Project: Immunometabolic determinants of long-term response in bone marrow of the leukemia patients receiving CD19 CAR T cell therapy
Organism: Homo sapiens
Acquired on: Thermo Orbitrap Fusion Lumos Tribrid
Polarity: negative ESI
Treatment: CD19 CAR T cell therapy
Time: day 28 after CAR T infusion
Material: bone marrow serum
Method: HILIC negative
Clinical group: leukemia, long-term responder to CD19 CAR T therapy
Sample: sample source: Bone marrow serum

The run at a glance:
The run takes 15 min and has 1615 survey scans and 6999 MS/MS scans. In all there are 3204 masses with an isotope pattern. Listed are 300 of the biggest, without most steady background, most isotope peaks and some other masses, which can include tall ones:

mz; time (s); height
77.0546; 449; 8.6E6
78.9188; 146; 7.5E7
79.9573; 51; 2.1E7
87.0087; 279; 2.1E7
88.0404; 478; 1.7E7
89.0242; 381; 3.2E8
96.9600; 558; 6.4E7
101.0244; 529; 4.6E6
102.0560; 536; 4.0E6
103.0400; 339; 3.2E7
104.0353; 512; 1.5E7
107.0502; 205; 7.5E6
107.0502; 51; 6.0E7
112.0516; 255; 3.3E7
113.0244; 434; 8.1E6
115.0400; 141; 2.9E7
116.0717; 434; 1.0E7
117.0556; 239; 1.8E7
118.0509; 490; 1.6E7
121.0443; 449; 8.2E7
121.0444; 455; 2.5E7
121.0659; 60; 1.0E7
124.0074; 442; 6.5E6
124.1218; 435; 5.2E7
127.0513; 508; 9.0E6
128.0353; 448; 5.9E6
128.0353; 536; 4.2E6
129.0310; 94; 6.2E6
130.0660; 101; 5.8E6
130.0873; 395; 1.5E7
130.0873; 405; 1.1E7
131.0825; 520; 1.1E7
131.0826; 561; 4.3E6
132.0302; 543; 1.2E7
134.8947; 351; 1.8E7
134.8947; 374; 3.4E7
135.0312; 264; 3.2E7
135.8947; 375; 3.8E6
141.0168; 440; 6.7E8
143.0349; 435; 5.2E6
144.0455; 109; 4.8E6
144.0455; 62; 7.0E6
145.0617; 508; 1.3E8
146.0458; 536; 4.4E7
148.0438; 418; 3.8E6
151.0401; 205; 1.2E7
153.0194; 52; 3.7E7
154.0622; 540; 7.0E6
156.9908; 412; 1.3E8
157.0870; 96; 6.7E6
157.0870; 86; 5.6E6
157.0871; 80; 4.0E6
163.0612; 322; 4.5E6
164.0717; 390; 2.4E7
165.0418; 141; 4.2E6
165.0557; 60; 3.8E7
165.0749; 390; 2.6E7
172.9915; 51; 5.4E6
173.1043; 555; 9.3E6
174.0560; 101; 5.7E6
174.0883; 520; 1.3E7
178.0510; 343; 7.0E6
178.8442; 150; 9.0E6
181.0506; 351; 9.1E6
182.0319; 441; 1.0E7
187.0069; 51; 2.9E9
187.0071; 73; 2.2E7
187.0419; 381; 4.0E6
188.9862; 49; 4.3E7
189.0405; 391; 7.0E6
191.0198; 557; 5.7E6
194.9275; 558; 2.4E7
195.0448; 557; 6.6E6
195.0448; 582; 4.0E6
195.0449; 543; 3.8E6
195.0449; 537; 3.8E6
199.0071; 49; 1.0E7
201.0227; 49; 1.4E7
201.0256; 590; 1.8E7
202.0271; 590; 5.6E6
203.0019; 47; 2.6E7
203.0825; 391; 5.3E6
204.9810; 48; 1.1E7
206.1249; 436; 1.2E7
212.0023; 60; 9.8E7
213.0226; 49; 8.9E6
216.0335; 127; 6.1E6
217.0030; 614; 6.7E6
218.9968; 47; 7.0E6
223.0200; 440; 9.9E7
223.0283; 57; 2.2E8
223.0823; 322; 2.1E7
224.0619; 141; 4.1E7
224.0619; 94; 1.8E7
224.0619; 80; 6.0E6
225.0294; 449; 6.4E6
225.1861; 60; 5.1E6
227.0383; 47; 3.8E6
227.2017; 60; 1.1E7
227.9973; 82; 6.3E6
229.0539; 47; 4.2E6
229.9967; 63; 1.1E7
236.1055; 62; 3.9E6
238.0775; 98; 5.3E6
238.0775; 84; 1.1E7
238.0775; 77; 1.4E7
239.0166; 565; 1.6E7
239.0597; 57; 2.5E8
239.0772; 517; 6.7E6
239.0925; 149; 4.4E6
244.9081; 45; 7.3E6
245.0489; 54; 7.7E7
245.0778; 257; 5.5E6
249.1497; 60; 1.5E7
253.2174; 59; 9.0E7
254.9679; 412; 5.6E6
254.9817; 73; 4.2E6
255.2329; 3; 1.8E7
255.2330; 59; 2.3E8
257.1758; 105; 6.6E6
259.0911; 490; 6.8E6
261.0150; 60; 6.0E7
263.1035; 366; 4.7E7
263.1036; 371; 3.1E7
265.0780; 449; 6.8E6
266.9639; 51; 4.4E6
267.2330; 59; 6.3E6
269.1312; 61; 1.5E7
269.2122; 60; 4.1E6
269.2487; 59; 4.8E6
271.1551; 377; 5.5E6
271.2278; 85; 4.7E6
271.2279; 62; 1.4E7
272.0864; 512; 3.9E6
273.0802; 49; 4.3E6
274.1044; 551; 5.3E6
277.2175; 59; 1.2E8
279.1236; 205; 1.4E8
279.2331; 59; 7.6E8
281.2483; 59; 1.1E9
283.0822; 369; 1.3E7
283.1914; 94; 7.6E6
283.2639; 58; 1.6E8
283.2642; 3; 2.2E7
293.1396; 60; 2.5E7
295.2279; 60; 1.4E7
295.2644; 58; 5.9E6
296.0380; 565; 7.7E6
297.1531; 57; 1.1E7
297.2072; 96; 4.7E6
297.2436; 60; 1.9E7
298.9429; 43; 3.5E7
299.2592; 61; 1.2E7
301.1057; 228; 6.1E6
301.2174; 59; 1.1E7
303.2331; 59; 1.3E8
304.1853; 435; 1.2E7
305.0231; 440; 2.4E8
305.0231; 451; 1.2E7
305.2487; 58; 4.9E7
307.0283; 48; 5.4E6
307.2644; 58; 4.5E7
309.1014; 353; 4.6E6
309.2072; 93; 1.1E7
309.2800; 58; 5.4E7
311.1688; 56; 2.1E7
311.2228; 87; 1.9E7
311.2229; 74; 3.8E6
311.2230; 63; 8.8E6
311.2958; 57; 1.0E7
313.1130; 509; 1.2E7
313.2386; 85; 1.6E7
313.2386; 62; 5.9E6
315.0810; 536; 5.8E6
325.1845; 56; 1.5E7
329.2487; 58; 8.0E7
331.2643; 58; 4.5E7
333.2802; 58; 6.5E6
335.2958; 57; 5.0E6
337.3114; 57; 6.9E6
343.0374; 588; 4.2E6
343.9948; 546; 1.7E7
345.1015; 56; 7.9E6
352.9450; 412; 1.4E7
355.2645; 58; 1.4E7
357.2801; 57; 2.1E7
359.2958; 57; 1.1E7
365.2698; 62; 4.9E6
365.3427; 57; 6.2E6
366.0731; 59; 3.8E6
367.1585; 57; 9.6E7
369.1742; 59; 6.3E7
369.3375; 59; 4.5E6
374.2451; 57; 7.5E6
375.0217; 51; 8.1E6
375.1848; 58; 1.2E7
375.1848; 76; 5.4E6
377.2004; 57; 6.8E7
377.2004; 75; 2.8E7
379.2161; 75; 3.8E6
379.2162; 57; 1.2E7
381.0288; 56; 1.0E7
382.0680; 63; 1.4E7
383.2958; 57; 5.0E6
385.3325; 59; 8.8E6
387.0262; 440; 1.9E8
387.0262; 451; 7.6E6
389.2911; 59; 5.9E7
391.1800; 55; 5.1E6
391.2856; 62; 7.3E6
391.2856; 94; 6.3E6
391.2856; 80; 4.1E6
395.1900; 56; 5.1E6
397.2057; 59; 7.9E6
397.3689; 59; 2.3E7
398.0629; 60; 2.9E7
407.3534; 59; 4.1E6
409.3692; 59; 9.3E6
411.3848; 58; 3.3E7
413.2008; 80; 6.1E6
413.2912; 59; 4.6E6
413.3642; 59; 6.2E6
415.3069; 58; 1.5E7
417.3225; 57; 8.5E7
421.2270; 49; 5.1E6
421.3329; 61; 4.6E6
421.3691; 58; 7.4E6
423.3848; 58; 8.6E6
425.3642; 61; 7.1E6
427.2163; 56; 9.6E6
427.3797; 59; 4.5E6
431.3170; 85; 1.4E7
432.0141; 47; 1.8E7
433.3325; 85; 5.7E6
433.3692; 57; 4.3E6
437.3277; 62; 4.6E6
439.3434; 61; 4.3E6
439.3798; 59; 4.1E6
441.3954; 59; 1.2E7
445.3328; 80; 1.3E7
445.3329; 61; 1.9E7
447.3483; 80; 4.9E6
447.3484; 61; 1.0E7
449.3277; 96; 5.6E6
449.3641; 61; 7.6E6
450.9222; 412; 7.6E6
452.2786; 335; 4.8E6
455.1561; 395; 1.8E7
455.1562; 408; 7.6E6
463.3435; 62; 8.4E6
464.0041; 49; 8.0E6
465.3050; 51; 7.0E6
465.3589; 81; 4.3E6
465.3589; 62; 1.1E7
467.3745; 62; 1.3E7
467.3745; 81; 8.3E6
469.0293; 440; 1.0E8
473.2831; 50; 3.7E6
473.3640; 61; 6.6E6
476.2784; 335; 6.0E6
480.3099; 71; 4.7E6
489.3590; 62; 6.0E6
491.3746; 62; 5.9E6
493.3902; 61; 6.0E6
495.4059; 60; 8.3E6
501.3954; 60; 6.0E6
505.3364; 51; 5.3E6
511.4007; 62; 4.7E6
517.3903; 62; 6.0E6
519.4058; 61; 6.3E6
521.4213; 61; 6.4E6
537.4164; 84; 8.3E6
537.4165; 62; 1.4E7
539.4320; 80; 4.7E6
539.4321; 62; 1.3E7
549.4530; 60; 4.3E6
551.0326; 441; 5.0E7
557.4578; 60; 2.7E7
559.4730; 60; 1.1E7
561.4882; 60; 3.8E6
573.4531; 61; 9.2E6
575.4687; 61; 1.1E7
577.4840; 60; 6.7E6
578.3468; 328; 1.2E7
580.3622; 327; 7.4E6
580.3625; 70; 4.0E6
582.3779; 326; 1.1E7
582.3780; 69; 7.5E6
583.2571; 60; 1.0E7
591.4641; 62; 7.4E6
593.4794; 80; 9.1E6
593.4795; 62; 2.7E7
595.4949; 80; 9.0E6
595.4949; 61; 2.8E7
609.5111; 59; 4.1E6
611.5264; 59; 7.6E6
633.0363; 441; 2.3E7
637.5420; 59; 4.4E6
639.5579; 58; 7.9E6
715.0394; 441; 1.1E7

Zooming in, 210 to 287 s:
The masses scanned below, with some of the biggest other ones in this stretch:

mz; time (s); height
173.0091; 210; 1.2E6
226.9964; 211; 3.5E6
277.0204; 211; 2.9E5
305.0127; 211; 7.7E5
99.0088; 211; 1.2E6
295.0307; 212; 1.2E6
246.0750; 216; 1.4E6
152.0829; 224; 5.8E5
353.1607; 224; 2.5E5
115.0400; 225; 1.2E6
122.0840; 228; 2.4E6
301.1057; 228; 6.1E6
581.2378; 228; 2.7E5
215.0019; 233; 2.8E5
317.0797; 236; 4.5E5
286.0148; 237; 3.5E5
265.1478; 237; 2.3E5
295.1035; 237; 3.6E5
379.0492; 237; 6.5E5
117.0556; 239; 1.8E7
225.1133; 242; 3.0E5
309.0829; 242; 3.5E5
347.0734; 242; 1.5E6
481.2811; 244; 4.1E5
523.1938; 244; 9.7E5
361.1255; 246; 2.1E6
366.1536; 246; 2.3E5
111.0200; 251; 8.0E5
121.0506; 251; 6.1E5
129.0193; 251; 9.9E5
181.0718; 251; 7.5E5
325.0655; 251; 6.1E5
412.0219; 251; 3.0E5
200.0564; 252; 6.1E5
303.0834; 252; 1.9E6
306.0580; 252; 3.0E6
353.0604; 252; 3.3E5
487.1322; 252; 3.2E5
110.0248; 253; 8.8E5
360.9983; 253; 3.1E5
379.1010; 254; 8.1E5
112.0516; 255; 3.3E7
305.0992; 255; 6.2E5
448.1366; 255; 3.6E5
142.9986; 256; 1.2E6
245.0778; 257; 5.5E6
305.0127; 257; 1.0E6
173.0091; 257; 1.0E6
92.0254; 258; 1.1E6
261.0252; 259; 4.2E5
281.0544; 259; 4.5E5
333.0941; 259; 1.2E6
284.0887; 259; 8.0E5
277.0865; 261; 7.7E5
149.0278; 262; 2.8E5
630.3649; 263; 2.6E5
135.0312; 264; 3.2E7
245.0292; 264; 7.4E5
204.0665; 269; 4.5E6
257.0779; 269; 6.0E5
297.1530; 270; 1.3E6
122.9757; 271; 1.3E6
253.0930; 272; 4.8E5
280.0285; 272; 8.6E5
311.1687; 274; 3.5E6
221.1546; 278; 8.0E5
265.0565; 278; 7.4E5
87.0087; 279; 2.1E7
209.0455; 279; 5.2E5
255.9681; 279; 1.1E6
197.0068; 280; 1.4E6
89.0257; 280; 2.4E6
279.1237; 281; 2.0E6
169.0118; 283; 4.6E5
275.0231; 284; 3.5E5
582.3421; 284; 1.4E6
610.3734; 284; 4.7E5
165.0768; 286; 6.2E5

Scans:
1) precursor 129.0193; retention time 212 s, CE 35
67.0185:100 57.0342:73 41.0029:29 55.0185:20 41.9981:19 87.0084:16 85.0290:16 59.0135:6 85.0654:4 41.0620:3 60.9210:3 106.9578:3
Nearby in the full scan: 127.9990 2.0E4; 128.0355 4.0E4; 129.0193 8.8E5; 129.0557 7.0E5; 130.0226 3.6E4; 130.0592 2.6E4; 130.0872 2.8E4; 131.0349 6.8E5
The ion is C5H5O4-.
Peak formulas, by exact mass: m/z 41.0029 C2HO- (C3H4O3 lost); m/z 55.0185 C3H3O- (C2H2O3 lost); m/z 57.0342 C3H5O- (C2O3 lost); m/z 59.0135 C2H3O2- (C3H2O2 lost); m/z 67.0185 C4H3O- (CH2O3 lost); m/z 85.0290 C4H5O2- (CO2 lost); m/z 87.0084 C3H3O3- (C2H2O lost)

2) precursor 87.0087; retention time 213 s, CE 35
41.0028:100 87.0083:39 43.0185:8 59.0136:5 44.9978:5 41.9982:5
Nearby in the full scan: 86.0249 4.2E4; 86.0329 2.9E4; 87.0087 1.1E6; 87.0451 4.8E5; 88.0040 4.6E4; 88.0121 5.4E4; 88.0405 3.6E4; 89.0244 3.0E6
The ion is C3H3O3-.
Peak formulas, by exact mass: m/z 41.0028 C2HO- (CH2O2 lost); m/z 43.0185 C2H3O- (CO2 lost); m/z 44.9978 CHO2- (C2H2O lost); m/z 59.0136 C2H3O2- (CO lost); m/z 87.0083 precursor

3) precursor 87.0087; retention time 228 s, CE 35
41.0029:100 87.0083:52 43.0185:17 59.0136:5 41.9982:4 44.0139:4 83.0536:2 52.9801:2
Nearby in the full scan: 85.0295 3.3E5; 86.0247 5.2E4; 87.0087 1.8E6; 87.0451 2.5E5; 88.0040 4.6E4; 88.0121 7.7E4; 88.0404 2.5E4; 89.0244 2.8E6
The ion is C3H3O3-.
Peak formulas, by exact mass: m/z 41.0029 C2HO- (CH2O2 lost); m/z 43.0185 C2H3O- (CO2 lost); m/z 59.0136 C2H3O2- (CO lost); m/z 87.0083 precursor

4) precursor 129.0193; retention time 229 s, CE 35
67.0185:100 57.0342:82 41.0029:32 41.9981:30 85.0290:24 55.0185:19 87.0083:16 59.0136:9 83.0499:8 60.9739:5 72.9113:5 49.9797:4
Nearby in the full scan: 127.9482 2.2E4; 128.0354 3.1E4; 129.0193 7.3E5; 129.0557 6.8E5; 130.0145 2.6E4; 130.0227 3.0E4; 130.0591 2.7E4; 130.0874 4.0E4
The ion is C5H5O4-.
Peak formulas, by exact mass: m/z 41.0029 C2HO- (C3H4O3 lost); m/z 55.0185 C3H3O- (C2H2O3 lost); m/z 57.0342 C3H5O- (C2O3 lost); m/z 59.0136 C2H3O2- (C3H2O2 lost); m/z 67.0185 C4H3O- (CH2O3 lost); m/z 85.0290 C4H5O2- (CO2 lost); m/z 87.0083 C3H3O3- (C2H2O lost)

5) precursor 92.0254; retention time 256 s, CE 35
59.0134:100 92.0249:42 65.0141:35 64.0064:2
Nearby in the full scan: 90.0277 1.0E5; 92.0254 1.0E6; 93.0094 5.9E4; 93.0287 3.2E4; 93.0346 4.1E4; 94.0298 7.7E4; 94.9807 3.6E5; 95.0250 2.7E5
Ion C4H2N3-, likely [M-H]- of C4H3N3; structure open. Some main peaks are unassigned, so the spectrum may be mixed.

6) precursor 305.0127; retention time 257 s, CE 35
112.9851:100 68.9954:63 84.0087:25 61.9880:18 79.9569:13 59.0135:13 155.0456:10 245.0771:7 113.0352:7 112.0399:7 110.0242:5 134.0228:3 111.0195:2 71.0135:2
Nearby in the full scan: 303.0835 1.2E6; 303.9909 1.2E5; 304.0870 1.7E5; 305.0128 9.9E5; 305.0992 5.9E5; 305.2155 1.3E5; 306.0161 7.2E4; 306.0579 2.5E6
The ion is C8H8F3O9-. Another ion of the same compound would help confirm this.
Peak formulas, by exact mass: m/z 59.0135 C2H3O2-; m/z 68.9954 CF3-; m/z 112.9851 C2F3O2- (C6H8O7 lost)

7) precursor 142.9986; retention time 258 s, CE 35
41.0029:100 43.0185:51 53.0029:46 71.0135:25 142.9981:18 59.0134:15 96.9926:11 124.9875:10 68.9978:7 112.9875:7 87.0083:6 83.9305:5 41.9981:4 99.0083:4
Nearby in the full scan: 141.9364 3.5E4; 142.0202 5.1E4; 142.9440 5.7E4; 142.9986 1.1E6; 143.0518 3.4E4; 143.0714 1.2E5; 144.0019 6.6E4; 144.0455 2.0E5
The ion is C5H3O5-.
Peak formulas, by exact mass: m/z 41.0029 C2HO- (C3H2O4 lost); m/z 43.0185 C2H3O- (C3O4 lost); m/z 53.0029 C3HO- (C2H2O4 lost); m/z 59.0134 C2H3O2- (C3O3 lost); m/z 68.9978 C3HO2- (C2H2O3 lost); m/z 71.0135 C3H3O2- (C2O3 lost); m/z 87.0083 C3H3O3- (C2O2 lost); m/z 96.9926 C4HO3- (CH2O2 lost); m/z 112.9875 C4HO4- (CH2O lost); m/z 142.9981 precursor

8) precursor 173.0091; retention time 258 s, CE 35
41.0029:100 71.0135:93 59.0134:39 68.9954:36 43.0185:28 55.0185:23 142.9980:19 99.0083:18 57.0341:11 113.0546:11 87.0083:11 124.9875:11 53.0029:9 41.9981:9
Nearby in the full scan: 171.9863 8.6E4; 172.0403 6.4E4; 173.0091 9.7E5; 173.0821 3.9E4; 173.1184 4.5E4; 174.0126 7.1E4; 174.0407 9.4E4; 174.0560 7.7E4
Ion C6H5O6-, likely [M-H]- of C6H6O6; structure open.
Peak formulas, by exact mass: m/z 41.0029 C2HO- (C4H4O5 lost); m/z 43.0185 C2H3O- (C4H2O5 lost); m/z 53.0029 C3HO- (C3H4O5 lost); m/z 55.0185 C3H3O- (C3H2O5 lost); m/z 57.0341 C3H5O- (C3O5 lost); m/z 59.0134 C2H3O2- (C4H2O4 lost); m/z 71.0135 C3H3O2- (C3H2O4 lost); m/z 87.0083 C3H3O3- (C3H2O3 lost); m/z 99.0083 C4H3O3- (C2H2O3 lost); m/z 142.9980 C5H3O5- (CH2O lost)
Structure candidates for C6H6O6 [M-H]-, most likely first: Dehydroascorbic acid, O=C1OC(C(O)CO)C(=O)C1=O 0.37; other 0.63

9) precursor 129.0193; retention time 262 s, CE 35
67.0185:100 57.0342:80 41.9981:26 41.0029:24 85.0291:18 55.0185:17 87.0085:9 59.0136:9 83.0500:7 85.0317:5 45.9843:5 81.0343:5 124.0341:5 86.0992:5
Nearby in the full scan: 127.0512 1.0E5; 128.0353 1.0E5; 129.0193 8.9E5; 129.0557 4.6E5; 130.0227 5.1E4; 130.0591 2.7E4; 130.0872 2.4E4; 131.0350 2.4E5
The ion is C5H5O4-.
Peak formulas, by exact mass: m/z 41.0029 C2HO- (C3H4O3 lost); m/z 55.0185 C3H3O- (C2H2O3 lost); m/z 57.0342 C3H5O- (C2O3 lost); m/z 59.0136 C2H3O2- (C3H2O2 lost); m/z 67.0185 C4H3O- (CH2O3 lost); m/z 85.0291 C4H5O2- (CO2 lost); m/z 87.0085 C3H3O3- (C2H2O lost)

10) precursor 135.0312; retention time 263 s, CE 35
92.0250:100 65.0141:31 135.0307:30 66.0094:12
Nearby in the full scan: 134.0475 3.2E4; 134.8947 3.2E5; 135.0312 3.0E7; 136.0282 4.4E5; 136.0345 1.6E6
The ion is C5H3N4O-. Likely class: Imidazopyrimidines.
Peak formulas, by exact mass: m/z 65.0141 C3HN2- (C2H2N2O lost); m/z 92.0250 C4H2N3- (HNCO lost); m/z 135.0307 precursor

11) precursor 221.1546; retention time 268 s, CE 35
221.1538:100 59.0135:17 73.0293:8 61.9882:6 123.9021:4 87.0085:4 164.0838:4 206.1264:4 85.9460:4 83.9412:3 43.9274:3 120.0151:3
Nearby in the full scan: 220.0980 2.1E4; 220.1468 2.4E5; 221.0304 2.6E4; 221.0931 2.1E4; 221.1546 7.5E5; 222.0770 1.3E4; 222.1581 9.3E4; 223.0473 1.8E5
The ion is C14H21O2-. This scan alone may not settle the call.

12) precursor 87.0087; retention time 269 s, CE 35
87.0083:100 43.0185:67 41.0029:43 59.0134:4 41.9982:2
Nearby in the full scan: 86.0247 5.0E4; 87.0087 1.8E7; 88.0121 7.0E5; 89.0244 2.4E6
The ion is C3H3O3-.
Peak formulas, by exact mass: m/z 41.0029 C2HO- (CH2O2 lost); m/z 43.0185 C2H3O- (CO2 lost); m/z 59.0134 C2H3O2- (CO lost); m/z 87.0083 precursor

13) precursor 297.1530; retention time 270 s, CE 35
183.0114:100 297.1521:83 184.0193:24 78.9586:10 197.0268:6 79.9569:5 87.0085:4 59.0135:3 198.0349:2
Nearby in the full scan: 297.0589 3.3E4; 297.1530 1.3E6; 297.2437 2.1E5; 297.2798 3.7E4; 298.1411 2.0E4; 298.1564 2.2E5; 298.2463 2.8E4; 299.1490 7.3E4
Ion C16H25O3S-, likely [M-H]- of C16H26O3S; structure open. Likely class: Benzene and substituted derivatives.
Peak formulas, by exact mass: m/z 183.0114 C8H7O3S- (C8H18 lost); m/z 184.0193 C8H8O3S-•; m/z 197.0268 C9H9O3S- (C7H16 lost); m/z 297.1521 precursor
Structure candidates for C16H26O3S [M-H]-, most likely first: 4-decan-3-ylbenzenesulfonic acid, CCCCCCCC(CC)c1ccc(S(=O)(=O)O)cc1 0.12; 4-decan-2-ylbenzenesulfonic acid, CCCCCCCCC(C)c1ccc(S(=O)(=O)O)cc1 0.07; 4-decylbenzenesulfonic acid, CCCCCCCCCCc1ccc(S(=O)(=O)O)cc1 0.05; 4-decan-5-ylbenzenesulfonic acid, CCCCCC(CCCC)c1ccc(S(=O)(=O)O)cc1 0.04; C10-LAS, CCCCCCC(CCC)c1ccc(S(=O)(=O)O)cc1 0.04; other 0.68

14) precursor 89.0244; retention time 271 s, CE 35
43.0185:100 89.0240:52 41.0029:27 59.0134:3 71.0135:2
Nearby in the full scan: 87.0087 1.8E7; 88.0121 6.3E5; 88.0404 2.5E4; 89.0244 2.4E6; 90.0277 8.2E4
The ion is C3H5O3-.
Peak formulas, by exact mass: m/z 41.0029 C2HO- (CH4O2 lost); m/z 43.0185 C2H3O- (CH2O2 lost); m/z 89.0240 precursor

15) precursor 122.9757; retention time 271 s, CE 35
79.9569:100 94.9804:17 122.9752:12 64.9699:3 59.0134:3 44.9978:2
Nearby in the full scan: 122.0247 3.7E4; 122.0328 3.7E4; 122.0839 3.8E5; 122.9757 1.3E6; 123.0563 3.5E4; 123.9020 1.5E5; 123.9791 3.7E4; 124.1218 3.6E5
Ion C2H3O4S-, likely [M-H]- of C2H4O4S; structure open. Likely class: Organic sulfonic acids and derivatives.
Peak formulas, by exact mass: m/z 94.9804 CH3O3S- (CO lost); m/z 122.9752 precursor
Structure candidates for C2H4O4S [M-H]-, most likely first: Sulfoacetaldehyde, O=CCS(=O)(=O)O 0.48; oxirane-2-sulfonic acid, O=S(=O)(O)C1CO1 0.04; other 0.48

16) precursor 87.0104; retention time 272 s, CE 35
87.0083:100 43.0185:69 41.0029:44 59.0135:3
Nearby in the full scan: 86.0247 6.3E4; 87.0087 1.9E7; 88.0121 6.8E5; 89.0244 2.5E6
The ion is C3H3O3-.
Peak formulas, by exact mass: m/z 41.0029 C2HO- (CH2O2 lost); m/z 43.0185 C2H3O- (CO2 lost); m/z 59.0135 C2H3O2- (CO lost); m/z 87.0083 precursor

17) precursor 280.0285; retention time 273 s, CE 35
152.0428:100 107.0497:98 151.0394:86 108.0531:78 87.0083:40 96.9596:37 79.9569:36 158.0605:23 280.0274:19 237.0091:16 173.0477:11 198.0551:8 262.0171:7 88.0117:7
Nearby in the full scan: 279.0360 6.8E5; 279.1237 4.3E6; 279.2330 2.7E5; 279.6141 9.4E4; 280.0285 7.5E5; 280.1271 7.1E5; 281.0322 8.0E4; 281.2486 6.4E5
Ion C12H10NO5S-, likely [M-H]- of C12H11NO5S; structure open. Likely class: Naphthalenes. The spectrum may be mixed.
Peak formulas, by exact mass: m/z 87.0083 C3H3O3- (C9H7NO2S lost); m/z 96.9596 HO4S- (C12H9NO lost); m/z 107.0497 C7H7O- (C5H3NO4S lost); m/z 151.0394 C8H7O3- (C4H3NO2S lost); m/z 158.0605 C10H8NO- (C2H2O4S lost); m/z 173.0477 C10H7NO2-•; m/z 198.0551 C12H8NO2- (H2O3S lost); m/z 237.0091 C10H7NO4S-•; m/z 262.0171 C12H8NO4S- (H2O lost); m/z 280.0274 precursor

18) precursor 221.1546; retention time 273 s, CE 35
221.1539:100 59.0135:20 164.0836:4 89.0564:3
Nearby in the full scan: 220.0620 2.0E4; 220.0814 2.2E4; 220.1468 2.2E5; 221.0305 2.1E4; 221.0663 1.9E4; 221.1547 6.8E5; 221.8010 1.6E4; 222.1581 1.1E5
Ion C14H21O2-, likely [M-H]- of C14H22O2; structure open.
Peak formulas, by exact mass: m/z 59.0135 C2H3O2- (C12H18 lost); m/z 164.0836 C10H12O2-•; m/z 221.1539 precursor

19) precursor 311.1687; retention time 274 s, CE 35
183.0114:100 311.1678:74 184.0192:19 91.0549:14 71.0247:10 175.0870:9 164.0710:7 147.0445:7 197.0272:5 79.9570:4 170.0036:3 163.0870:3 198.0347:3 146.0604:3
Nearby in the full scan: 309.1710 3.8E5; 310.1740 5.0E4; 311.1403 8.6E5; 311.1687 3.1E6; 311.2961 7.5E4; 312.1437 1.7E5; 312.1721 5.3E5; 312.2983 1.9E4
Ion C17H27O3S-, likely [M-H]- of C17H28O3S; structure open. Likely class: Benzene and substituted derivatives.
Peak formulas, by exact mass: m/z 91.0549 C7H7-; m/z 147.0445 C9H7O2-; m/z 183.0114 C8H7O3S- (C9H20 lost); m/z 184.0192 C8H8O3S-•; m/z 197.0272 C9H9O3S- (C8H18 lost); m/z 311.1678 precursor
Structure candidates for C17H28O3S [M-H]-, most likely first: 4-undecan-6-ylbenzenesulfonic acid, CCCCCC(CCCCC)c1ccc(S(=O)(=O)O)cc1 0.04; 4-undecan-2-ylbenzenesulfonic acid, CCCCCCCCCC(C)c1ccc(S(=O)(=O)O)cc1 0.04; 4-undecan-3-ylbenzenesulfonic acid, CCCCCCCCC(CC)c1ccc(S(=O)(=O)O)cc1 0.03; C11-LAS, CCCCCCC(CCCC)c1ccc(S(=O)(=O)O)cc1 0.03; other 0.86

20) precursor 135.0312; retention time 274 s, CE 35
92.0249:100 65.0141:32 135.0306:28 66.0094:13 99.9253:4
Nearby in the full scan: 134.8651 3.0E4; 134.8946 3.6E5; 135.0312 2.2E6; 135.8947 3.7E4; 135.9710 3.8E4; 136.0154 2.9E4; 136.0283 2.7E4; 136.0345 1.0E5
The ion is C5H3N4O-. Likely class: Imidazopyrimidines.
Peak formulas, by exact mass: m/z 65.0141 C3HN2- (C2H2N2O lost); m/z 92.0249 C4H2N3- (HNCO lost); m/z 135.0306 precursor

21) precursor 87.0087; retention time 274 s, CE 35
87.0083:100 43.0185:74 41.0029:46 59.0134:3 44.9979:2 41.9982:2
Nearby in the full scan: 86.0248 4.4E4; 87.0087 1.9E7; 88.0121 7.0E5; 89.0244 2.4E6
The ion is C3H3O3-.
Peak formulas, by exact mass: m/z 41.0029 C2HO- (CH2O2 lost); m/z 43.0185 C2H3O- (CO2 lost); m/z 59.0134 C2H3O2- (CO lost); m/z 87.0083 precursor

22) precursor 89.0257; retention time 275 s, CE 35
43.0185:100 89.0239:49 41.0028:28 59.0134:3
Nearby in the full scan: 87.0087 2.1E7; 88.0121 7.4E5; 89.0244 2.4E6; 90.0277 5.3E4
The ion is C3H5O3-.
Peak formulas, by exact mass: m/z 41.0028 C2HO- (CH4O2 lost); m/z 43.0185 C2H3O- (CH2O2 lost); m/z 89.0239 precursor

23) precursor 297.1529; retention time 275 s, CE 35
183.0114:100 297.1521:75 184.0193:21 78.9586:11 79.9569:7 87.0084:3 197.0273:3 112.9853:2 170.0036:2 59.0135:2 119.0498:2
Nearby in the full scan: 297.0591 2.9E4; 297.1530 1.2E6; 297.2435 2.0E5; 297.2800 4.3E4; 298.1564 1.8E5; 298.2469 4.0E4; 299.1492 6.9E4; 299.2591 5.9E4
Ion C16H25O3S-, likely [M-H]- of C16H26O3S; structure open. Likely class: Benzene and substituted derivatives.
Peak formulas, by exact mass: m/z 183.0114 C8H7O3S- (C8H18 lost); m/z 184.0193 C8H8O3S-•; m/z 297.1521 precursor
Structure candidates for C16H26O3S [M-H]-, most likely first: 4-decan-3-ylbenzenesulfonic acid, CCCCCCCC(CC)c1ccc(S(=O)(=O)O)cc1 0.12; 4-decan-2-ylbenzenesulfonic acid, CCCCCCCCC(C)c1ccc(S(=O)(=O)O)cc1 0.07; 4-decylbenzenesulfonic acid, CCCCCCCCCCc1ccc(S(=O)(=O)O)cc1 0.05; 4-decan-5-ylbenzenesulfonic acid, CCCCCC(CCCC)c1ccc(S(=O)(=O)O)cc1 0.04; C10-LAS, CCCCCCC(CCC)c1ccc(S(=O)(=O)O)cc1 0.04; other 0.68

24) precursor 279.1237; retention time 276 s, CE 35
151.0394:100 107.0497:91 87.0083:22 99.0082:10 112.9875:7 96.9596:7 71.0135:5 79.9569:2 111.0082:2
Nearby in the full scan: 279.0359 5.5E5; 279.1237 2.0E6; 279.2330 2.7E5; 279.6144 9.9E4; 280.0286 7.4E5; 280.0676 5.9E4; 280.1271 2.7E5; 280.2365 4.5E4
Ion C15H19O5-, likely [M-H]- of C15H20O5; structure open. Likely class: Benzene and substituted derivatives.
Peak formulas, by exact mass: m/z 71.0135 C3H3O2-; m/z 87.0083 C3H3O3- (C12H16O2 lost); m/z 99.0082 C4H3O3- (C11H16O2 lost); m/z 107.0497 C7H7O- (C8H12O4 lost); m/z 112.9875 C4HO4- (C11H18O lost); m/z 151.0394 C8H7O3- (C7H12O2 lost)
Structure candidates for C15H20O5 [M-H]-, most likely first: 3-(4-carboxy-4-methylpentoxy)-4-methylbenzoic acid, Cc1ccc(C(=O)O)cc1OCCCC(C)(C)C(=O)O 0.28; other 0.72

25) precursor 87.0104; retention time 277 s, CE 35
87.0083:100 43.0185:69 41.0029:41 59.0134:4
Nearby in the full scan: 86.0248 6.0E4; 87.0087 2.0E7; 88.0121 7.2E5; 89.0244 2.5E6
The ion is C3H3O3-.
Peak formulas, by exact mass: m/z 41.0029 C2HO- (CH2O2 lost); m/z 43.0185 C2H3O- (CO2 lost); m/z 59.0134 C2H3O2- (CO lost); m/z 87.0083 precursor

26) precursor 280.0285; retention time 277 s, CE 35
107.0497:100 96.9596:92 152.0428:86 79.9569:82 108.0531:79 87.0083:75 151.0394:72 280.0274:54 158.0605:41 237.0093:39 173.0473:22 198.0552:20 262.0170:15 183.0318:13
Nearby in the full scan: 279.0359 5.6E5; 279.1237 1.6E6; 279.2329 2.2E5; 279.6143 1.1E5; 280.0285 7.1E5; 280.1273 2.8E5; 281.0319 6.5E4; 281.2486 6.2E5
Ion C12H10NO5S-, likely [M-H]- of C12H11NO5S; structure open. Likely class: Naphthalenes.
Peak formulas, by exact mass: m/z 87.0083 C3H3O3- (C9H7NO2S lost); m/z 96.9596 HO4S- (C12H9NO lost); m/z 107.0497 C7H7O- (C5H3NO4S lost); m/z 151.0394 C8H7O3- (C4H3NO2S lost); m/z 158.0605 C10H8NO- (C2H2O4S lost); m/z 173.0473 C10H7NO2-•; m/z 198.0552 C12H8NO2- (H2O3S lost); m/z 237.0093 C10H7NO4S-•; m/z 262.0170 C12H8NO4S- (H2O lost); m/z 280.0274 precursor

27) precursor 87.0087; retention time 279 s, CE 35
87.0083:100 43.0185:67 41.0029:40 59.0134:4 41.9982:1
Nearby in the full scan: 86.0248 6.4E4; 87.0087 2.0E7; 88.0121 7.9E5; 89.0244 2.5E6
The ion is C3H3O3-.
Peak formulas, by exact mass: m/z 41.0029 C2HO- (CH2O2 lost); m/z 43.0185 C2H3O- (CO2 lost); m/z 59.0134 C2H3O2- (CO lost); m/z 87.0083 precursor

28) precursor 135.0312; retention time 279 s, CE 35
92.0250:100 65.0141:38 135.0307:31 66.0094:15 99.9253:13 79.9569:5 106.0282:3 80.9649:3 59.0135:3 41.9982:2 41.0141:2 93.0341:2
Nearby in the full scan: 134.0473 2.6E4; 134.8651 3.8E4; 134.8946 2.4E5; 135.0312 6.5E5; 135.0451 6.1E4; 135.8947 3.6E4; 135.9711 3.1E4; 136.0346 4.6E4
The ion is C5H3N4O-. Likely class: Imidazopyrimidines.
Peak formulas, by exact mass: m/z 65.0141 C3HN2- (C2H2N2O lost); m/z 92.0250 C4H2N3- (HNCO lost); m/z 135.0307 precursor

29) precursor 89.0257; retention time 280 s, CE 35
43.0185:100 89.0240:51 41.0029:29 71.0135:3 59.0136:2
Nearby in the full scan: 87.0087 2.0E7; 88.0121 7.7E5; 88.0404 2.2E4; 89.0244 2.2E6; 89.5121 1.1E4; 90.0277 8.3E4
The ion is C3H5O3-.
Peak formulas, by exact mass: m/z 41.0029 C2HO- (CH4O2 lost); m/z 43.0185 C2H3O- (CH2O2 lost); m/z 89.0240 precursor

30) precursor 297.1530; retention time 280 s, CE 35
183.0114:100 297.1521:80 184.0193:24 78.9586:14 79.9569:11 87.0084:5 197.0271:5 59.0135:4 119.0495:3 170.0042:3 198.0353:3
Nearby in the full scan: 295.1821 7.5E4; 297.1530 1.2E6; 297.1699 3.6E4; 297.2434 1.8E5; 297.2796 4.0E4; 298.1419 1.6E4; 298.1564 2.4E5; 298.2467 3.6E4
Ion C16H25O3S-, likely [M-H]- of C16H26O3S; structure open. Likely class: Benzene and substituted derivatives.
Peak formulas, by exact mass: m/z 59.0135 C2H3O2-; m/z 87.0084 C3H3O3-; m/z 183.0114 C8H7O3S- (C8H18 lost); m/z 184.0193 C8H8O3S-•; m/z 197.0271 C9H9O3S- (C7H16 lost); m/z 297.1521 precursor
Structure candidates for C16H26O3S [M-H]-, most likely first: 4-decan-3-ylbenzenesulfonic acid, CCCCCCCC(CC)c1ccc(S(=O)(=O)O)cc1 0.11; 4-decan-2-ylbenzenesulfonic acid, CCCCCCCCC(C)c1ccc(S(=O)(=O)O)cc1 0.07; 4-decylbenzenesulfonic acid, CCCCCCCCCCc1ccc(S(=O)(=O)O)cc1 0.05; 4-decan-5-ylbenzenesulfonic acid, CCCCCC(CCCC)c1ccc(S(=O)(=O)O)cc1 0.04; C10-LAS, CCCCCCC(CCC)c1ccc(S(=O)(=O)O)cc1 0.04; other 0.69

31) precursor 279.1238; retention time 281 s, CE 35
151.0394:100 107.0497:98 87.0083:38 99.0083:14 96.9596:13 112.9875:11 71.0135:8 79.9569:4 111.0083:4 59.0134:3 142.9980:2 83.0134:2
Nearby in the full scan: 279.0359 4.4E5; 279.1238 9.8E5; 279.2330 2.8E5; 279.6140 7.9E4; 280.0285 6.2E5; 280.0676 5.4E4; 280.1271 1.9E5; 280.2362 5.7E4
Ion C15H19O5-, likely [M-H]- of C15H20O5; structure open. Likely class: Benzene and substituted derivatives.
Peak formulas, by exact mass: m/z 71.0135 C3H3O2-; m/z 87.0083 C3H3O3- (C12H16O2 lost); m/z 99.0083 C4H3O3- (C11H16O2 lost); m/z 107.0497 C7H7O- (C8H12O4 lost); m/z 112.9875 C4HO4- (C11H18O lost); m/z 151.0394 C8H7O3- (C7H12O2 lost)
Structure candidates for C15H20O5 [M-H]-, most likely first: 3-(4-carboxy-4-methylpentoxy)-4-methylbenzoic acid, Cc1ccc(C(=O)O)cc1OCCCC(C)(C)C(=O)O 0.28; other 0.72

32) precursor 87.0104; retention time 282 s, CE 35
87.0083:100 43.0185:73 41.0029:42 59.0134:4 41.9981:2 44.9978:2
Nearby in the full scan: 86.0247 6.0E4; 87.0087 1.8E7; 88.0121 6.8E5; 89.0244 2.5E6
The ion is C3H3O3-.
Peak formulas, by exact mass: m/z 41.0029 C2HO- (CH2O2 lost); m/z 43.0185 C2H3O- (CO2 lost); m/z 59.0134 C2H3O2- (CO lost); m/z 87.0083 precursor

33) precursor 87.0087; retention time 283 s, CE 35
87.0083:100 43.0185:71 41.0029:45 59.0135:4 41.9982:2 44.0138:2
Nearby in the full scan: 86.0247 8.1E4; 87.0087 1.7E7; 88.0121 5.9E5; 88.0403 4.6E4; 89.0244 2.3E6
The ion is C3H3O3-.
Peak formulas, by exact mass: m/z 41.0029 C2HO- (CH2O2 lost); m/z 43.0185 C2H3O- (CO2 lost); m/z 59.0135 C2H3O2- (CO lost); m/z 87.0083 precursor

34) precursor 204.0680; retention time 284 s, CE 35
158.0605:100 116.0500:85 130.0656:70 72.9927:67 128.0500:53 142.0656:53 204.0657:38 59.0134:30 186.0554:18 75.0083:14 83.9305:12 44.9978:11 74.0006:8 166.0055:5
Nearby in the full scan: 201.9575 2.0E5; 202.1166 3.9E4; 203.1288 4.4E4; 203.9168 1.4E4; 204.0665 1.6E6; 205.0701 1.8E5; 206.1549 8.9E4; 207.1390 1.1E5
The ion is C11H10NO3-. Likely class: Indoles and derivatives.
Peak formulas, by exact mass: m/z 44.9978 CHO2- (C10H9NO lost); m/z 59.0134 C2H3O2- (C9H7NO lost); m/z 72.9927 C2HO3- (C9H9N lost); m/z 75.0083 C2H3O3- (C9H7N lost); m/z 116.0500 C8H6N- (C3H4O3 lost); m/z 128.0500 C9H6N- (C2H4O3 lost); m/z 130.0656 C9H8N- (C2H2O3 lost); m/z 142.0656 C10H8N- (CH2O3 lost); m/z 158.0605 C10H8NO- (CH2O2 lost); m/z 186.0554 C11H8NO2- (H2O lost); m/z 204.0657 precursor

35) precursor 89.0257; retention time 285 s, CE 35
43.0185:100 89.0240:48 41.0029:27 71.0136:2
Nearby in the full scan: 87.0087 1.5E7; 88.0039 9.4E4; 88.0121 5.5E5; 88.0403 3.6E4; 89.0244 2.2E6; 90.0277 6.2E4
The ion is C3H5O3-.
Peak formulas, by exact mass: m/z 41.0029 C2HO- (CH4O2 lost); m/z 43.0185 C2H3O- (CH2O2 lost); m/z 89.0240 precursor

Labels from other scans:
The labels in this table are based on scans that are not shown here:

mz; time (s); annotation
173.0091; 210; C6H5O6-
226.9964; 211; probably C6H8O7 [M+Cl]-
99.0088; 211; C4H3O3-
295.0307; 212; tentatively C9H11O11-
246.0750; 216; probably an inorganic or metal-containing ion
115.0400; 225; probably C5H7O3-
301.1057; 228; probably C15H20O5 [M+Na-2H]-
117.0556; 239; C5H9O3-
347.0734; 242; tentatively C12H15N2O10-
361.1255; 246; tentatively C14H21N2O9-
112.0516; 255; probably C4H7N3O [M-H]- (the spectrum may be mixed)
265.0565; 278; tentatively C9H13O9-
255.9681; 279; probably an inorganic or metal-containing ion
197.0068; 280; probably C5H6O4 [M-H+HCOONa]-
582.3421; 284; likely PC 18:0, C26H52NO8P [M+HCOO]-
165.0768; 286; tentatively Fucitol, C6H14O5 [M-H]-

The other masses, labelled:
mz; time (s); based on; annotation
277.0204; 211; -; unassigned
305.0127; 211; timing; probably [M+CF3COO]- of the molecule that gives 226.9964 (C6H8O7)
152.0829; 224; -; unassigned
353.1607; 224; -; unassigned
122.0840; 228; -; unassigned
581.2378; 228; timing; probably [2M+Na-2H]- of the molecule that gives 301.1057 (C15H20O5)
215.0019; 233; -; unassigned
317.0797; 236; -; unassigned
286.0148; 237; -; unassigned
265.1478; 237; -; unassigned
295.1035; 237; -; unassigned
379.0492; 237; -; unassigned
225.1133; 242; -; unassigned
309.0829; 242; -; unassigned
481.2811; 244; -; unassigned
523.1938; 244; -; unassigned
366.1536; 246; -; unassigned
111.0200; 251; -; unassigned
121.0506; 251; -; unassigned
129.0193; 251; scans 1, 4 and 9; C5H5O4-
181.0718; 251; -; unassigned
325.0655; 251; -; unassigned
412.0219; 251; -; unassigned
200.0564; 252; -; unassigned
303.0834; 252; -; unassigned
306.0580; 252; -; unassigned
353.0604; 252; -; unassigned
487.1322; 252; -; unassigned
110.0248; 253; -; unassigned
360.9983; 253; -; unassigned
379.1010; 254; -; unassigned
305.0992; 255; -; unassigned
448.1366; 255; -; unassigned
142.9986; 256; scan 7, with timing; C5H3O5-, probably an in-source fragment of the molecule that gives 173.0091 (C6H6O6)
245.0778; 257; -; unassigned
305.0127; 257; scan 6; probably C8H8F3O9-
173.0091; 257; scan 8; probably C6H6O6 [M-H]-
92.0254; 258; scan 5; probably C4H3N3 [M-H]- (the spectrum may be mixed)
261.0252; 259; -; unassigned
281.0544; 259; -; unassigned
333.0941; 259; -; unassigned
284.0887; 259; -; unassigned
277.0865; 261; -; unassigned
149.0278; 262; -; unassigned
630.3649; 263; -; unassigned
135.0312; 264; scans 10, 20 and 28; C5H3N4O-
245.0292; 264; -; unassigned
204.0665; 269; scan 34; C11H10NO3-
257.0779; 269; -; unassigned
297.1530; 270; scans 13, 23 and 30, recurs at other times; probably C16H26O3S [M-H]- (perhaps background, or a peak's tail)
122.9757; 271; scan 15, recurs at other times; probably C2H4O4S [M-H]- (perhaps background, or a peak's tail)
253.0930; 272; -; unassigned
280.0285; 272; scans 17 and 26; probably C12H11NO5S [M-H]- (the spectrum may be mixed)
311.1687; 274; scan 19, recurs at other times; probably C17H28O3S [M-H]- (perhaps background, or a peak's tail)
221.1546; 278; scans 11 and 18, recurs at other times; probably C14H22O2 [M-H]- (perhaps background, or a peak's tail)
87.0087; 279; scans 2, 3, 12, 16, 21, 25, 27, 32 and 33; C3H3O3-
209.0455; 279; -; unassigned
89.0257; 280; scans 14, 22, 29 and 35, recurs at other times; C3H5O3- (perhaps background, or a peak's tail)
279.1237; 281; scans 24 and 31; probably C15H20O5 [M-H]-
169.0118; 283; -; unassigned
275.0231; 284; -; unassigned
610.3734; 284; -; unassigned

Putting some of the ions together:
- At 211 s, 2 masses probably come from one molecule, C6H8O7: 226.9964 [M+Cl]- and 305.0127 [M+CF3COO]-.
- At 228 s, 2 masses probably come from one molecule, C15H20O5: 301.1057 [M+Na-2H]- and 581.2378 [2M+Na-2H]-.
- At 257 s, 2 masses probably come from one molecule, C6H6O6: 173.0091 [M-H]- and 142.9986 fragment.